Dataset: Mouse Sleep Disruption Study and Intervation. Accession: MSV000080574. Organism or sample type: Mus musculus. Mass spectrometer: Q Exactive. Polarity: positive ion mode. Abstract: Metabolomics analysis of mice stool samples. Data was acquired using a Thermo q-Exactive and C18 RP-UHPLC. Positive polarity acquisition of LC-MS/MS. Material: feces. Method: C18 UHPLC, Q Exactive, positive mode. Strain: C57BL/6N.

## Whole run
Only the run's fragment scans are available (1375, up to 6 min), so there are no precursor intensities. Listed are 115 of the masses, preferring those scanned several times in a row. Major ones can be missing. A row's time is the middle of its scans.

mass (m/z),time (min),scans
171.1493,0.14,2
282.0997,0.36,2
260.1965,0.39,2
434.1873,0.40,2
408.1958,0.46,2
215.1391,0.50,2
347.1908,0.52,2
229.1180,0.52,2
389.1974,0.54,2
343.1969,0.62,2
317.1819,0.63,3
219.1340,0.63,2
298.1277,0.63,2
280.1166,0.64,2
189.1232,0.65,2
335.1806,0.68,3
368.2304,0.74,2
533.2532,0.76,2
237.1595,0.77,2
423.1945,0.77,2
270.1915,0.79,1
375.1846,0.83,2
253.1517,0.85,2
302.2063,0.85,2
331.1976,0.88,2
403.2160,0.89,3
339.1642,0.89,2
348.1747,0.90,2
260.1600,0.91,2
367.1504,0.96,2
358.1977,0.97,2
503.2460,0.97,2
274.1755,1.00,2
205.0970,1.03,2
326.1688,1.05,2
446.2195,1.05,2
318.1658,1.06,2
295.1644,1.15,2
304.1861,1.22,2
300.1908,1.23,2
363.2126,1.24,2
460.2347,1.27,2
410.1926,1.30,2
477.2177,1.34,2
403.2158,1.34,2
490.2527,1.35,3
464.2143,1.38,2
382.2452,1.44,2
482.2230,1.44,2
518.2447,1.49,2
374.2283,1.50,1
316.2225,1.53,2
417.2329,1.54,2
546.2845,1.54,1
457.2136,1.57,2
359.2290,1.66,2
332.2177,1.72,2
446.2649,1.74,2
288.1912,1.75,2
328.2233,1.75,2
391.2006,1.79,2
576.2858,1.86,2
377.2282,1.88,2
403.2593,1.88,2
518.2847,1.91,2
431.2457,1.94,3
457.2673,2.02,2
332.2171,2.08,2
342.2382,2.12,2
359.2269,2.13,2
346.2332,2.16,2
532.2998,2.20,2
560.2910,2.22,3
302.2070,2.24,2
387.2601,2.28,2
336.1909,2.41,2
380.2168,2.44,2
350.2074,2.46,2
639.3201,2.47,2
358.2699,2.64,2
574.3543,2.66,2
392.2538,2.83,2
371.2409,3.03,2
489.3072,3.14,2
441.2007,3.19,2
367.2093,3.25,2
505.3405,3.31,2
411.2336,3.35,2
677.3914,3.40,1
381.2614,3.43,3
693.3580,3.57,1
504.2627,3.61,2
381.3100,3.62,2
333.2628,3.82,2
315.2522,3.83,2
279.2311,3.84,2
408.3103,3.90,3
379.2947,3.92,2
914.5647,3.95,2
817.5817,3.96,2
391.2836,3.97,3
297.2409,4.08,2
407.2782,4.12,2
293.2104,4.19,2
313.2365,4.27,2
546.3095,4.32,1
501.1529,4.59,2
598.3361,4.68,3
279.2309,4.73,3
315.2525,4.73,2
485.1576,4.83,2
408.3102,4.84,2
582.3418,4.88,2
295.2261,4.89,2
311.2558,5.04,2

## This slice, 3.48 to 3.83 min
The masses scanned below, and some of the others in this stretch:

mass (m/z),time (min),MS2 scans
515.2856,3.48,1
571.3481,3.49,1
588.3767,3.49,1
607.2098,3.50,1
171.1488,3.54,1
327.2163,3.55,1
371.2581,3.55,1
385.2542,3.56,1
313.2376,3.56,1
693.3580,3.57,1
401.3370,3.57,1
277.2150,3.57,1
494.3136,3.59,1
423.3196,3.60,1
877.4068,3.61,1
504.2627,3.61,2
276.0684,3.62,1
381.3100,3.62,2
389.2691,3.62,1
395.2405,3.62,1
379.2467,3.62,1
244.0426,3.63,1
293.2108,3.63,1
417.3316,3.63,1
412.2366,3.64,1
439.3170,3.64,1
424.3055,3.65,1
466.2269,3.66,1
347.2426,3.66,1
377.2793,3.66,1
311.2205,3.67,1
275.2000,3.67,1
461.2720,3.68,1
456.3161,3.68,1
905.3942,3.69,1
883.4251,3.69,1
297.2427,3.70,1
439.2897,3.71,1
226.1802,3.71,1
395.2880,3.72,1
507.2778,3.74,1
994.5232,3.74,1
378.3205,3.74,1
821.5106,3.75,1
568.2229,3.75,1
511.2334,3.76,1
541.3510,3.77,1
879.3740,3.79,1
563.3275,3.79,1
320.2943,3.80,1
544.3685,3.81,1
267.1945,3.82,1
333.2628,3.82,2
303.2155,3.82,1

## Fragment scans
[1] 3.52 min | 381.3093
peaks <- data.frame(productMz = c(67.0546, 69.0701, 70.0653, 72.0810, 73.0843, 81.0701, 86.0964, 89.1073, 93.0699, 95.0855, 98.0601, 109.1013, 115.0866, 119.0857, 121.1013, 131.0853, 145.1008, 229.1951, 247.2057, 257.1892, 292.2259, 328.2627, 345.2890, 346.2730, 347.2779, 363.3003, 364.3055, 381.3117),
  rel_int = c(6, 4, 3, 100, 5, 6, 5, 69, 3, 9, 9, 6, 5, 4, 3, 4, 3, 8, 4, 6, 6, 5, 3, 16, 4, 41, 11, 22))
Ion C22H41N2O3+, likely [M+H]+ of C22H40N2O3; structure open.
Chance of each structure for C22H40N2O3 [M+H]+:
CCCCCC(O)C=CC1CCC(=O)C1CCCCC(=O)NCCCCN (in silico) 0.11
something else 0.89
Peak formulas, by exact mass:
67.0546: C5H7+
72.0810: C4H10N+
81.0701: C6H9+
86.0964: C5H12N+
89.1073: C4H13N2+
95.0855: C7H11+
98.0601: C5H8NO+
109.1013: C8H13+
115.0866: C5H11N2O+
131.0853: C10H11+
247.2057: C17H27O+
292.2259: C18H30NO2+
328.2627: C22H34NO+
346.2730: C22H36NO2+
363.3003: C22H39N2O2+
381.3117: C22H41N2O3+ (precursor)

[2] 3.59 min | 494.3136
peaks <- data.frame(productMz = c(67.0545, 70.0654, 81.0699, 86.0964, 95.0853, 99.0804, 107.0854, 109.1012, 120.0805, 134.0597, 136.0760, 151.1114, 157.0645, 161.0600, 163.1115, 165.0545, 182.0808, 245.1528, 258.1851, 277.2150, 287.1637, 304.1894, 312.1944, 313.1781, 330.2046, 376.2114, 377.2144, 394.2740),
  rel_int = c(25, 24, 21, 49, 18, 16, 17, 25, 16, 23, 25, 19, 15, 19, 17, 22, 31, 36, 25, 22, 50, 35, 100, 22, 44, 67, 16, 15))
Ion C27H44NO7+, likely [M+H]+ of C27H43NO7; structure open.
Peak formulas, by exact mass:
67.0545: C5H7+
70.0654: C4H8N+
81.0699: C6H9+
86.0964: C5H12N+
95.0853: C7H11+
99.0804: C6H11O+
107.0854: C8H11+
109.1012: C8H13+
134.0597: C8H8NO+
151.1114: C10H15O+
157.0645: C11H9O+
161.0600: C10H9O2+
163.1115: C11H15O+
165.0545: C9H9O3+
182.0808: C9H12NO3+
245.1528: C16H21O2+
258.1851: C17H24NO+
277.2150: C18H29O2+
287.1637: C18H23O3+
304.1894: C18H26NO3+
312.1944: C17H28O5+•
330.2046: C20H28NO3+
376.2114: C21H30NO5+
394.2740: C26H36NO2+

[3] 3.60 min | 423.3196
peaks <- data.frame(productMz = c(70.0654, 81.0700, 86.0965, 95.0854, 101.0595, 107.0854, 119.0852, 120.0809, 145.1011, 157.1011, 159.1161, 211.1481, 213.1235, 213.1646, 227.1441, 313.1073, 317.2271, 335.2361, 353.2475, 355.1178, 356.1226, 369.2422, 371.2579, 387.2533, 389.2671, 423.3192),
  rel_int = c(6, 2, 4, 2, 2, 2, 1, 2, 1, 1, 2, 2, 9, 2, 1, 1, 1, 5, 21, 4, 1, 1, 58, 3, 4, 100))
Fragments with one fitting formula: 86.0965 C5H12N+, 70.0654 C4H8N+.

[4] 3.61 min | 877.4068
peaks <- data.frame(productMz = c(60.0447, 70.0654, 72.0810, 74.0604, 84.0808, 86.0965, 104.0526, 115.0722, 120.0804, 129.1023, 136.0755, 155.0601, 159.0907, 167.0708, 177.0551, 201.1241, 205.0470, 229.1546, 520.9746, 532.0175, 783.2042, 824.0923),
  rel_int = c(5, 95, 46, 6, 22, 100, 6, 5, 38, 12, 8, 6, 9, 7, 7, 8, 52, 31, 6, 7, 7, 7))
Fragments with one fitting formula: 167.0708 C9H11O3+, 86.0965 C5H12N+, 84.0808 C5H10N+, 74.0604 C3H8NO+, 72.0810 C4H10N+, 70.0654 C4H8N+, 60.0447 C2H6NO+. Commonly read as 86.0965 (leucine or isoleucine immonium), 84.0808 (lysine or pipecolate immonium), 70.0654 (proline immonium), though other structures fit.

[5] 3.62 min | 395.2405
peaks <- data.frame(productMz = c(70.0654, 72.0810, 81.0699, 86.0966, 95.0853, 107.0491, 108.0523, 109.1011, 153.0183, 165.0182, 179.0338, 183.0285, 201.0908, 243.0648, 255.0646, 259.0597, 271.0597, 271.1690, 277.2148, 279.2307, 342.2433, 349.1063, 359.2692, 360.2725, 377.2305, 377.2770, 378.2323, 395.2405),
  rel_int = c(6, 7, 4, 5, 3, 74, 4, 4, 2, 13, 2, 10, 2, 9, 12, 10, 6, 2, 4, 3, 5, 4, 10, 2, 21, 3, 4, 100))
Ion C20H36NaO6+, likely [M+Na]+ of C20H36O6; structure open. A better scan would help confirm this.
Peak formulas, by exact mass:
81.0699: C6H9+
95.0853: C7H11+
107.0491: C7H7O+
109.1011: C8H13+
279.2307: C18H31O2+
377.2305: C20H34NaO5+
395.2405: C20H36NaO6+ (precursor)

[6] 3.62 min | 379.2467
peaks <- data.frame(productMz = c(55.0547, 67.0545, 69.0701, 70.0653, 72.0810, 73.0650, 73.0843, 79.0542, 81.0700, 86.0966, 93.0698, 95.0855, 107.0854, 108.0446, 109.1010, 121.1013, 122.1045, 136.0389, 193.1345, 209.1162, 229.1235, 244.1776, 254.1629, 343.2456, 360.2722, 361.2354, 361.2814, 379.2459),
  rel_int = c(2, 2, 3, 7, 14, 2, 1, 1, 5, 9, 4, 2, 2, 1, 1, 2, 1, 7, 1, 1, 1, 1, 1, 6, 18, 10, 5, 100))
Precursor loses H2O to 361.2354. Fragments with one fitting formula: 121.1013 C9H13+, 109.1010 C8H13+, 108.0446 C6H6NO+, 107.0854 C8H11+, 95.0855 C7H11+, 93.0698 C7H9+, 86.0966 C5H12N+, 81.0700 C6H9+, 79.0542 C6H7+, 73.0650 C4H9O+, 72.0810 C4H10N+, 70.0653 C4H8N+, 69.0701 C5H9+, 67.0545 C5H7+, 55.0547 C4H7+. Commonly read as 86.0966 (leucine or isoleucine immonium), 70.0653 (proline immonium), though other structures fit.

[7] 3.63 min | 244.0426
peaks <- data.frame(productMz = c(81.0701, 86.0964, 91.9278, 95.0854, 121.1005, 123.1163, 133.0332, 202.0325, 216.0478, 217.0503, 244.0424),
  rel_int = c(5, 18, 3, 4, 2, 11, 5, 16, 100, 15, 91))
Precursor loses CO to 216.0478, C2H2O to 202.0325. Formula candidates: C13H10NO2S+ 0.54; C7H11NNaO7+ 0.14. If right, neutral C13H9NO2S, [M+H]+. Assuming C13H10NO2S+: fragment formulas: 216.0478 C12H10NOS+, 202.0325 C11H8NOS+.

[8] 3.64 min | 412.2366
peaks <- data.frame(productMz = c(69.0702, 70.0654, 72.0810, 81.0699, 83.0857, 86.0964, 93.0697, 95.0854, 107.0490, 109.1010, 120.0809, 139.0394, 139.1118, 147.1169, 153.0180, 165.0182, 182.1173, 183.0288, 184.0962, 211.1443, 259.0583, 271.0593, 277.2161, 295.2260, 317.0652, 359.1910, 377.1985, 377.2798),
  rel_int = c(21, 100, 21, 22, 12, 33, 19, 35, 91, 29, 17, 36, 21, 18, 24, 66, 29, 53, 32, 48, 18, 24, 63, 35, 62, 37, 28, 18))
Best ion formula, uncertain: C18H38NO7S+. A better scan would help confirm this.
Peak formulas, by exact mass:
69.0702: C5H9+
81.0699: C6H9+
83.0857: C6H11+
93.0697: C7H9+
95.0854: C7H11+
107.0490: C7H7O+
109.1010: C8H13+
139.0394: C7H7O3+
139.1118: C9H15O+
147.1169: C11H15+
153.0180: C7H5O4+
165.0182: C8H5O4+
182.1173: C10H16NO2+
183.0288: C8H7O5+
184.0962: C9H14NO3+
377.1985: C18H33O6S+

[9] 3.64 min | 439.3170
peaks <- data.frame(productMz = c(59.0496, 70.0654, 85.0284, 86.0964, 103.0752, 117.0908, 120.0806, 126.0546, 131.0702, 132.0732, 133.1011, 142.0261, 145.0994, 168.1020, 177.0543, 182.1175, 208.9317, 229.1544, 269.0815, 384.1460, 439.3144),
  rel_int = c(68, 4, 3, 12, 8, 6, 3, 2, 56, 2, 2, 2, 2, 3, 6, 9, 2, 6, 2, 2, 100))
Best ion formula, uncertain: C24H43N2O5+. This ion alone may not settle the call.
Peak formulas, by exact mass:
59.0496: C3H7O+
70.0654: C4H8N+
85.0284: C4H5O2+
86.0964: C5H12N+
103.0752: C5H11O2+
117.0908: C6H13O2+
131.0702: C6H11O3+
177.0543: C10H9O3+
182.1175: C10H16NO2+
229.1544: C11H21N2O3+
439.3144: C24H43N2O5+ (precursor)

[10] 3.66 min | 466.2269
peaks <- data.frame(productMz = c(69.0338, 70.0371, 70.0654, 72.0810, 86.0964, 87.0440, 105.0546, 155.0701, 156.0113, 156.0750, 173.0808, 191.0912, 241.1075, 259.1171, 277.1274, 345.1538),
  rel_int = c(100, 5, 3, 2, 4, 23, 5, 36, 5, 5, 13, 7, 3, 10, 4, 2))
[M+NH4]+ of C20H32O11; best candidate, uncertain: CC(O)CC(=O)OC(C)CC(=O)OC(C)CC(=O)OC(C)CC(=O)OC(C)CC(=O)O. Likely class: Carboxylic acids and derivatives.
Chance of each structure for C20H32O11 [M+NH4]+:
CC(O)CC(=O)OC(C)CC(=O)OC(C)CC(=O)OC(C)CC(=O)OC(C)CC(=O)O 0.67
something else 0.33
Peak formulas, by exact mass:
69.0338: C4H5O+
87.0440: C4H7O2+
105.0546: C4H9O3+
155.0701: C8H11O3+
173.0808: C8H13O4+
191.0912: C8H15O5+
259.1171: C12H19O6+
277.1274: C12H21O7+

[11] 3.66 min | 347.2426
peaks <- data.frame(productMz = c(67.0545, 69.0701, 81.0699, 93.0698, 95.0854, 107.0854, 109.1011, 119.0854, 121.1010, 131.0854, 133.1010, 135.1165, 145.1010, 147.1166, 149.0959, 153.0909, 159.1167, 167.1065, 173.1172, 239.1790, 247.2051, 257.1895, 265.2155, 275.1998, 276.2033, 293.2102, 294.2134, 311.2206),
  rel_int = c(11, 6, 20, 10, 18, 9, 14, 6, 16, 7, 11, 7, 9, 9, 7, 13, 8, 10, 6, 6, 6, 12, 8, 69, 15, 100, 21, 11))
Ion C18H35O6+, likely [M+H]+ of C18H34O6; structure open.
Peak formulas, by exact mass:
67.0545: C5H7+
69.0701: C5H9+
81.0699: C6H9+
93.0698: C7H9+
95.0854: C7H11+
107.0854: C8H11+
109.1011: C8H13+
119.0854: C9H11+
121.1010: C9H13+
131.0854: C10H11+
133.1010: C10H13+
135.1165: C10H15+
145.1010: C11H13+
147.1166: C11H15+
149.0959: C10H13O+
153.0909: C9H13O2+
159.1167: C12H15+
167.1065: C10H15O2+
173.1172: C9H17O3+
247.2051: C17H27O+
257.1895: C18H25O+
265.2155: C17H29O2+
275.1998: C18H27O2+
293.2102: C18H29O3+
311.2206: C18H31O4+

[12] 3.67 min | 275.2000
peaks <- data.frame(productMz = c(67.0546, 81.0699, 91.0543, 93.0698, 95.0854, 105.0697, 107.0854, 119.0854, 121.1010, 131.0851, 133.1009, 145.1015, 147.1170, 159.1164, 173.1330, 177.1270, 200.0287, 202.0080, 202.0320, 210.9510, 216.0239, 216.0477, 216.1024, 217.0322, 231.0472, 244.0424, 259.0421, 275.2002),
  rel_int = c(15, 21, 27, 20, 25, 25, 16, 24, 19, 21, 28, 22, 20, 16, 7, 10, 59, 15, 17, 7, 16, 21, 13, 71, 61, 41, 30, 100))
Ion formula C18H27O2+; adduct and structure open.

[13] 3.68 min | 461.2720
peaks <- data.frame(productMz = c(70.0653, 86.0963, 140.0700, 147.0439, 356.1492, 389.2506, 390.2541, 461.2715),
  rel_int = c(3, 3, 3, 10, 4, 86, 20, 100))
[M+Na]+ of C21H42O9; a weak lead is CCCCCCOCCOCCOCCOCCOCCOCCOCCC(=O)O or something close to it. Likely class: Carboxylic acids and derivatives.
Chance of each structure for C21H42O9 [M+Na]+:
CCCCCCOCCOCCOCCOCCOCCOCCOCCC(=O)O 0.38
CC(O)COC(C)COC(C)COC(C)COC(C)COC(C)COCCC(=O)O 0.17
CC(O)COC(C)COC(C)COC(C)COC(C)COC(C)COC(C)C(=O)O (in silico) 0.03
something else 0.42
Peak formulas, by exact mass:
147.0439: C9H7O2+
389.2506: C18H38NaO7+
461.2715: C21H42NaO9+ (precursor)

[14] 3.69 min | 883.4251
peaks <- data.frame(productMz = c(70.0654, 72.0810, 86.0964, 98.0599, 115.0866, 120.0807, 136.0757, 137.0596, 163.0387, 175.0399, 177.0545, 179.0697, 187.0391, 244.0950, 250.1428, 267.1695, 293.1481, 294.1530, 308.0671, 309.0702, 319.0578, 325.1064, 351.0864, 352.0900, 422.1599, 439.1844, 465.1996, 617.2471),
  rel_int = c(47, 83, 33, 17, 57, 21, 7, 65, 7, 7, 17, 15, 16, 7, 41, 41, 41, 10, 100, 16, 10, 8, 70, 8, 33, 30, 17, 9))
Fragments with one fitting formula: 115.0866 C5H11N2O+, 98.0599 C5H8NO+, 86.0964 C5H12N+, 72.0810 C4H10N+, 70.0654 C4H8N+. Commonly read as 86.0964 (leucine or isoleucine immonium), 70.0654 (proline immonium), though other structures fit.

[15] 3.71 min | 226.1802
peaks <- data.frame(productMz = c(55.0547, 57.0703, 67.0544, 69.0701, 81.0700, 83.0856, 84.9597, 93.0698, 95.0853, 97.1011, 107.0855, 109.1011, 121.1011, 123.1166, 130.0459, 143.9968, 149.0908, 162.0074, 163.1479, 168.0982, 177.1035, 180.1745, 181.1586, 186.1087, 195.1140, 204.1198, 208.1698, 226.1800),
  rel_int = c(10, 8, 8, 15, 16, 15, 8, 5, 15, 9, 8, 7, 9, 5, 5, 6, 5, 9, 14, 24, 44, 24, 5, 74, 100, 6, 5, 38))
Best ion formula, uncertain: C13H24NO2+. Some main peaks are unassigned, so the spectrum may be mixed.

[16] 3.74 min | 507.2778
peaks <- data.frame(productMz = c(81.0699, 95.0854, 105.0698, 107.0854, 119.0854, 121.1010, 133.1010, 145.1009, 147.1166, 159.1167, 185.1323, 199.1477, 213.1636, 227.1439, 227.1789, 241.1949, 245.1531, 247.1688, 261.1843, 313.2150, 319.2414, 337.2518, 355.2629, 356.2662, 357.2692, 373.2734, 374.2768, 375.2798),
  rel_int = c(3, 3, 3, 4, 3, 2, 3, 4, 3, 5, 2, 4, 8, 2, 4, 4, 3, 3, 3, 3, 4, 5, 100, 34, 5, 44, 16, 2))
Best ion formula, uncertain: C22H44NaO11+. This ion alone may not settle the call. Some main peaks are unassigned, so the spectrum may be mixed.

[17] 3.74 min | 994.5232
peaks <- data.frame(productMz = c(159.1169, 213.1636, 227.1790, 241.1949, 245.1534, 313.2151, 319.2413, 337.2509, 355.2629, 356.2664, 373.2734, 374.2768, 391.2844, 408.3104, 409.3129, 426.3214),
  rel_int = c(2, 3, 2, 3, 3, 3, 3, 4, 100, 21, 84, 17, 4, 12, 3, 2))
Best ion formula, uncertain: C48H84NO16S2+. This ion alone may not settle the call.
Peak formulas, by exact mass:
337.2509: C24H33O+
355.2629: C24H35O2+
373.2734: C24H37O3+
391.2844: C24H39O4+
408.3104: C24H42NO4+

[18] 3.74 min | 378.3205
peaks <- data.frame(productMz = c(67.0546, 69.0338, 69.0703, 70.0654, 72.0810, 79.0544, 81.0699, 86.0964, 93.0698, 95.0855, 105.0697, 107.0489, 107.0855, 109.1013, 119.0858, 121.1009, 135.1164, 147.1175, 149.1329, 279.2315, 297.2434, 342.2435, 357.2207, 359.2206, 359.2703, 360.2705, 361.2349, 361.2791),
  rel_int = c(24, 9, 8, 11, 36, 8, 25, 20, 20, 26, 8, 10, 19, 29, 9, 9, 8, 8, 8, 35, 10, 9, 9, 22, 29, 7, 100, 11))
Best ion formula, uncertain: C20H44NO5+. A better scan would help confirm this.
Peak formulas, by exact mass:
67.0546: C5H7+
69.0338: C4H5O+
69.0703: C5H9+
79.0544: C6H7+
81.0699: C6H9+
93.0698: C7H9+
95.0855: C7H11+
105.0697: C8H9+
107.0489: C7H7O+
107.0855: C8H11+
109.1013: C8H13+
119.0858: C9H11+
121.1009: C9H13+
135.1164: C10H15+
147.1175: C11H15+
149.1329: C11H17+
279.2315: C18H31O2+
297.2434: C18H33O3+

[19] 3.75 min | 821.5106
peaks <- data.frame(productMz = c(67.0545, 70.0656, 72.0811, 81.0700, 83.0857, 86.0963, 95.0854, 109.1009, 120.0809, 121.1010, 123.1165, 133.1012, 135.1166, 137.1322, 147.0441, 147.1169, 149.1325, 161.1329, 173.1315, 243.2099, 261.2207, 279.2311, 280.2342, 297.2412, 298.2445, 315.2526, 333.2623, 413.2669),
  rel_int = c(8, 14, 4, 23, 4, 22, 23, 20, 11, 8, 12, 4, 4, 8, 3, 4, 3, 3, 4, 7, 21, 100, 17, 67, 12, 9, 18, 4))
A weak lead: CAR 14:2;O2, C21H37NO6, [2M+Na]+. This ion alone may not settle the call.
Peak formulas, by exact mass:
67.0545: C5H7+
70.0656: C4H8N+
72.0811: C4H10N+
81.0700: C6H9+
83.0857: C6H11+
86.0963: C5H12N+
95.0854: C7H11+
109.1009: C8H13+
121.1010: C9H13+
123.1165: C9H15+
133.1012: C10H13+
137.1322: C10H17+
243.2099: C18H27+
261.2207: C18H29O+
279.2311: C18H31O2+
315.2526: C18H35O4+
333.2623: C18H37O5+

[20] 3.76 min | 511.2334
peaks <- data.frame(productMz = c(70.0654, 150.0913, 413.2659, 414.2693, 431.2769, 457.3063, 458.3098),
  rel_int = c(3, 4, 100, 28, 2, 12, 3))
Ion C24H40NaO8S+, likely [M+Na]+ of C24H40O8S; structure open. Likely class: Steroids and steroid derivatives. A better scan would help confirm this.
Peak formulas, by exact mass:
413.2659: C24H38NaO4+

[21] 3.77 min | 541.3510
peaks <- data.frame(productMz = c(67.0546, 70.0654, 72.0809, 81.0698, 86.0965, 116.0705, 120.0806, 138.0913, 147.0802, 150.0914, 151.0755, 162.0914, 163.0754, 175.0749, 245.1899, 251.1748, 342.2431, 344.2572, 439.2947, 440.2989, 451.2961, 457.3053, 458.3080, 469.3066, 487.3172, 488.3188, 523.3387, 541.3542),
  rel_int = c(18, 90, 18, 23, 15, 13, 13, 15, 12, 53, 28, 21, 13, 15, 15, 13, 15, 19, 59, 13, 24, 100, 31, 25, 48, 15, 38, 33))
Fragments with one fitting formula: 150.0914 C9H12NO+, 138.0913 C8H12NO+, 116.0705 C5H10NO2+, 86.0965 C5H12N+, 81.0698 C6H9+, 72.0809 C4H10N+, 70.0654 C4H8N+, 67.0546 C5H7+. Commonly read as 70.0654 (proline immonium), though other structures fit.

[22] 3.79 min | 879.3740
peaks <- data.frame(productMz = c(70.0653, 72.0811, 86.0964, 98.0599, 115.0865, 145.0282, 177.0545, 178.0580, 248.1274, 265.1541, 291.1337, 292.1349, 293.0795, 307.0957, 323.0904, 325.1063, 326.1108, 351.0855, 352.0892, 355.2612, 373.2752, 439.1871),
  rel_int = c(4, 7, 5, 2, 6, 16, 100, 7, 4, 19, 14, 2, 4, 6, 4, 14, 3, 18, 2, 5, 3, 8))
Best ion formula, uncertain: C48H55N4O12+.
Peak formulas, by exact mass:
72.0811: C4H10N+
86.0964: C5H12N+
115.0865: C5H11N2O+
145.0282: C9H5O2+
177.0545: C10H9O3+
265.1541: C14H21N2O3+
291.1337: C15H19N2O4+
307.0957: C19H15O4+
325.1063: C19H17O5+
439.1871: C24H27N2O6+

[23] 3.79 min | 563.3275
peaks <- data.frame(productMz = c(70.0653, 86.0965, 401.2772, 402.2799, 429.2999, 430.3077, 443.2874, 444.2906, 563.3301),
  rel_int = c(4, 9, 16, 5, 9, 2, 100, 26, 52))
Precursor loses C6H10O5 to 401.2772. Fragments with one fitting formula: 86.0965 C5H12N+.

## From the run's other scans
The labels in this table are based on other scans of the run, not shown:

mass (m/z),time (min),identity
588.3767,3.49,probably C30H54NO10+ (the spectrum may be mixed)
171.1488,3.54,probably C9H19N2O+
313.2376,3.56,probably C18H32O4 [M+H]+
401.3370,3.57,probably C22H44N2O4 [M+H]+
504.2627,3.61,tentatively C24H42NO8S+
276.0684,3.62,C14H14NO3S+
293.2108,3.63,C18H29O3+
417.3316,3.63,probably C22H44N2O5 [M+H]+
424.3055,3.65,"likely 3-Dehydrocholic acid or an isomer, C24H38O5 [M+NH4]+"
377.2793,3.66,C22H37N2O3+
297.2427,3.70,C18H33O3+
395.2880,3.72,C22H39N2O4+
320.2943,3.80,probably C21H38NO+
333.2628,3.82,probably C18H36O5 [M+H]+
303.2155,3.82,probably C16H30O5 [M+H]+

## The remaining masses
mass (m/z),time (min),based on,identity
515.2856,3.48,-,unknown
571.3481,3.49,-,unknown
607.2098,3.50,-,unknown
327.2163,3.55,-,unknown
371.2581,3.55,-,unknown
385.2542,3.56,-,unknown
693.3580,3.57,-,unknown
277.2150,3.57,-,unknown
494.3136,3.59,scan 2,probably C27H43NO7 [M+H]+
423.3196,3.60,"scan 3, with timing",probably [M+Na]+ of the molecule that gives 401.3370 (C22H44N2O4)
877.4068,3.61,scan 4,unknown
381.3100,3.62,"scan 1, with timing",probably [M+H-2H2O]+ of the molecule that gives 417.3316 (C22H44N2O5)
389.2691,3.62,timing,probably [M+H-H2O]+ of the molecule that gives 424.3055 (likely 3-Dehydrocholic acid or an isomer)
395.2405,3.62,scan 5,probably C20H36O6 [M+Na]+
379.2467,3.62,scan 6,unknown
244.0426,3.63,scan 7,unknown
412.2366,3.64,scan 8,tentatively C18H38NO7S+
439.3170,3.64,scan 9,tentatively C24H43N2O5+
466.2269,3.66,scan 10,"tentatively CC(O)CC(=O)OC(C)CC(=O)OC(C)CC(=O)OC(C)CC(=O)OC(C)CC(=O)O, C20H32O11 [M+NH4]+"
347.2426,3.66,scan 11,probably C18H34O6 [M+H]+
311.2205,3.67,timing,probably [M+H-2H2O]+ of the molecule that gives 347.2426 (C18H34O6)
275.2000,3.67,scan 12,probably C18H27O2+
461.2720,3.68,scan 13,"tentatively CCCCCCOCCOCCOCCOCCOCCOCCOCCC(=O)O or an isomer, C21H42O9 [M+Na]+, usually a lab contaminant"
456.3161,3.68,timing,"probably [M+NH4]+ of the molecule that gives 461.2720 (tentatively CCCCCCOCCOCCOCCOCCOCCOCCOCCC(=O)O or an isomer), usually a lab contaminant"
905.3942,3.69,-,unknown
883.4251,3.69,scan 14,unknown
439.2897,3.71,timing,"probably [M+H]+ of the molecule that gives 461.2720 (tentatively CCCCCCOCCOCCOCCOCCOCCOCCOCCC(=O)O or an isomer), usually a lab contaminant"
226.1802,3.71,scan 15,tentatively C13H24NO2+ (the spectrum may be mixed)
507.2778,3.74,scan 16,tentatively C22H44NaO11+ (the spectrum may be mixed)
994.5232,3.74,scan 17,tentatively C48H84NO16S2+
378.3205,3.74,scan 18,tentatively C20H44NO5+
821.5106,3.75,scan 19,"tentatively CAR 14:2;O2, C21H37NO6 [2M+Na]+"
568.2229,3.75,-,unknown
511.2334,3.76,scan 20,probably C24H40O8S [M+Na]+
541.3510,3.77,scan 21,unknown
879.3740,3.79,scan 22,tentatively C48H55N4O12+
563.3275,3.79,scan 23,unknown
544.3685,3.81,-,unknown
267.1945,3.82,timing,probably [M+H-2H2O]+ of the molecule that gives 303.2155 (C16H30O5)

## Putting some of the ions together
- At 3.57 min, 2 masses probably come from one molecule, C22H44N2O4: 401.3370 [M+H]+ and 423.3196 [M+Na]+.
- At 3.63 min, 2 masses probably come from one molecule, C22H44N2O5: 417.3316 [M+H]+ and 381.3100 [M+H-2H2O]+.
- At 3.65 min, 2 masses probably come from one molecule, likely 3-Dehydrocholic acid or an isomer (C24H38O5): 424.3055 [M+NH4]+ and 389.2691 [M+H-H2O]+.
- At 3.66 min, 2 masses probably come from one molecule, C18H34O6: 347.2426 [M+H]+ and 311.2205 [M+H-2H2O]+.
- At 3.68 min, 3 masses probably come from one molecule, tentatively CCCCCCOCCOCCOCCOCCOCCOCCOCCC(=O)O or an isomer (C21H42O9), usually a lab contaminant: 461.2720 [M+Na]+, 439.2897 [M+H]+ and 456.3161 [M+NH4]+.
- At 3.82 min, 2 masses probably come from one molecule, C16H30O5: 303.2155 [M+H]+ and 267.1945 [M+H-2H2O]+.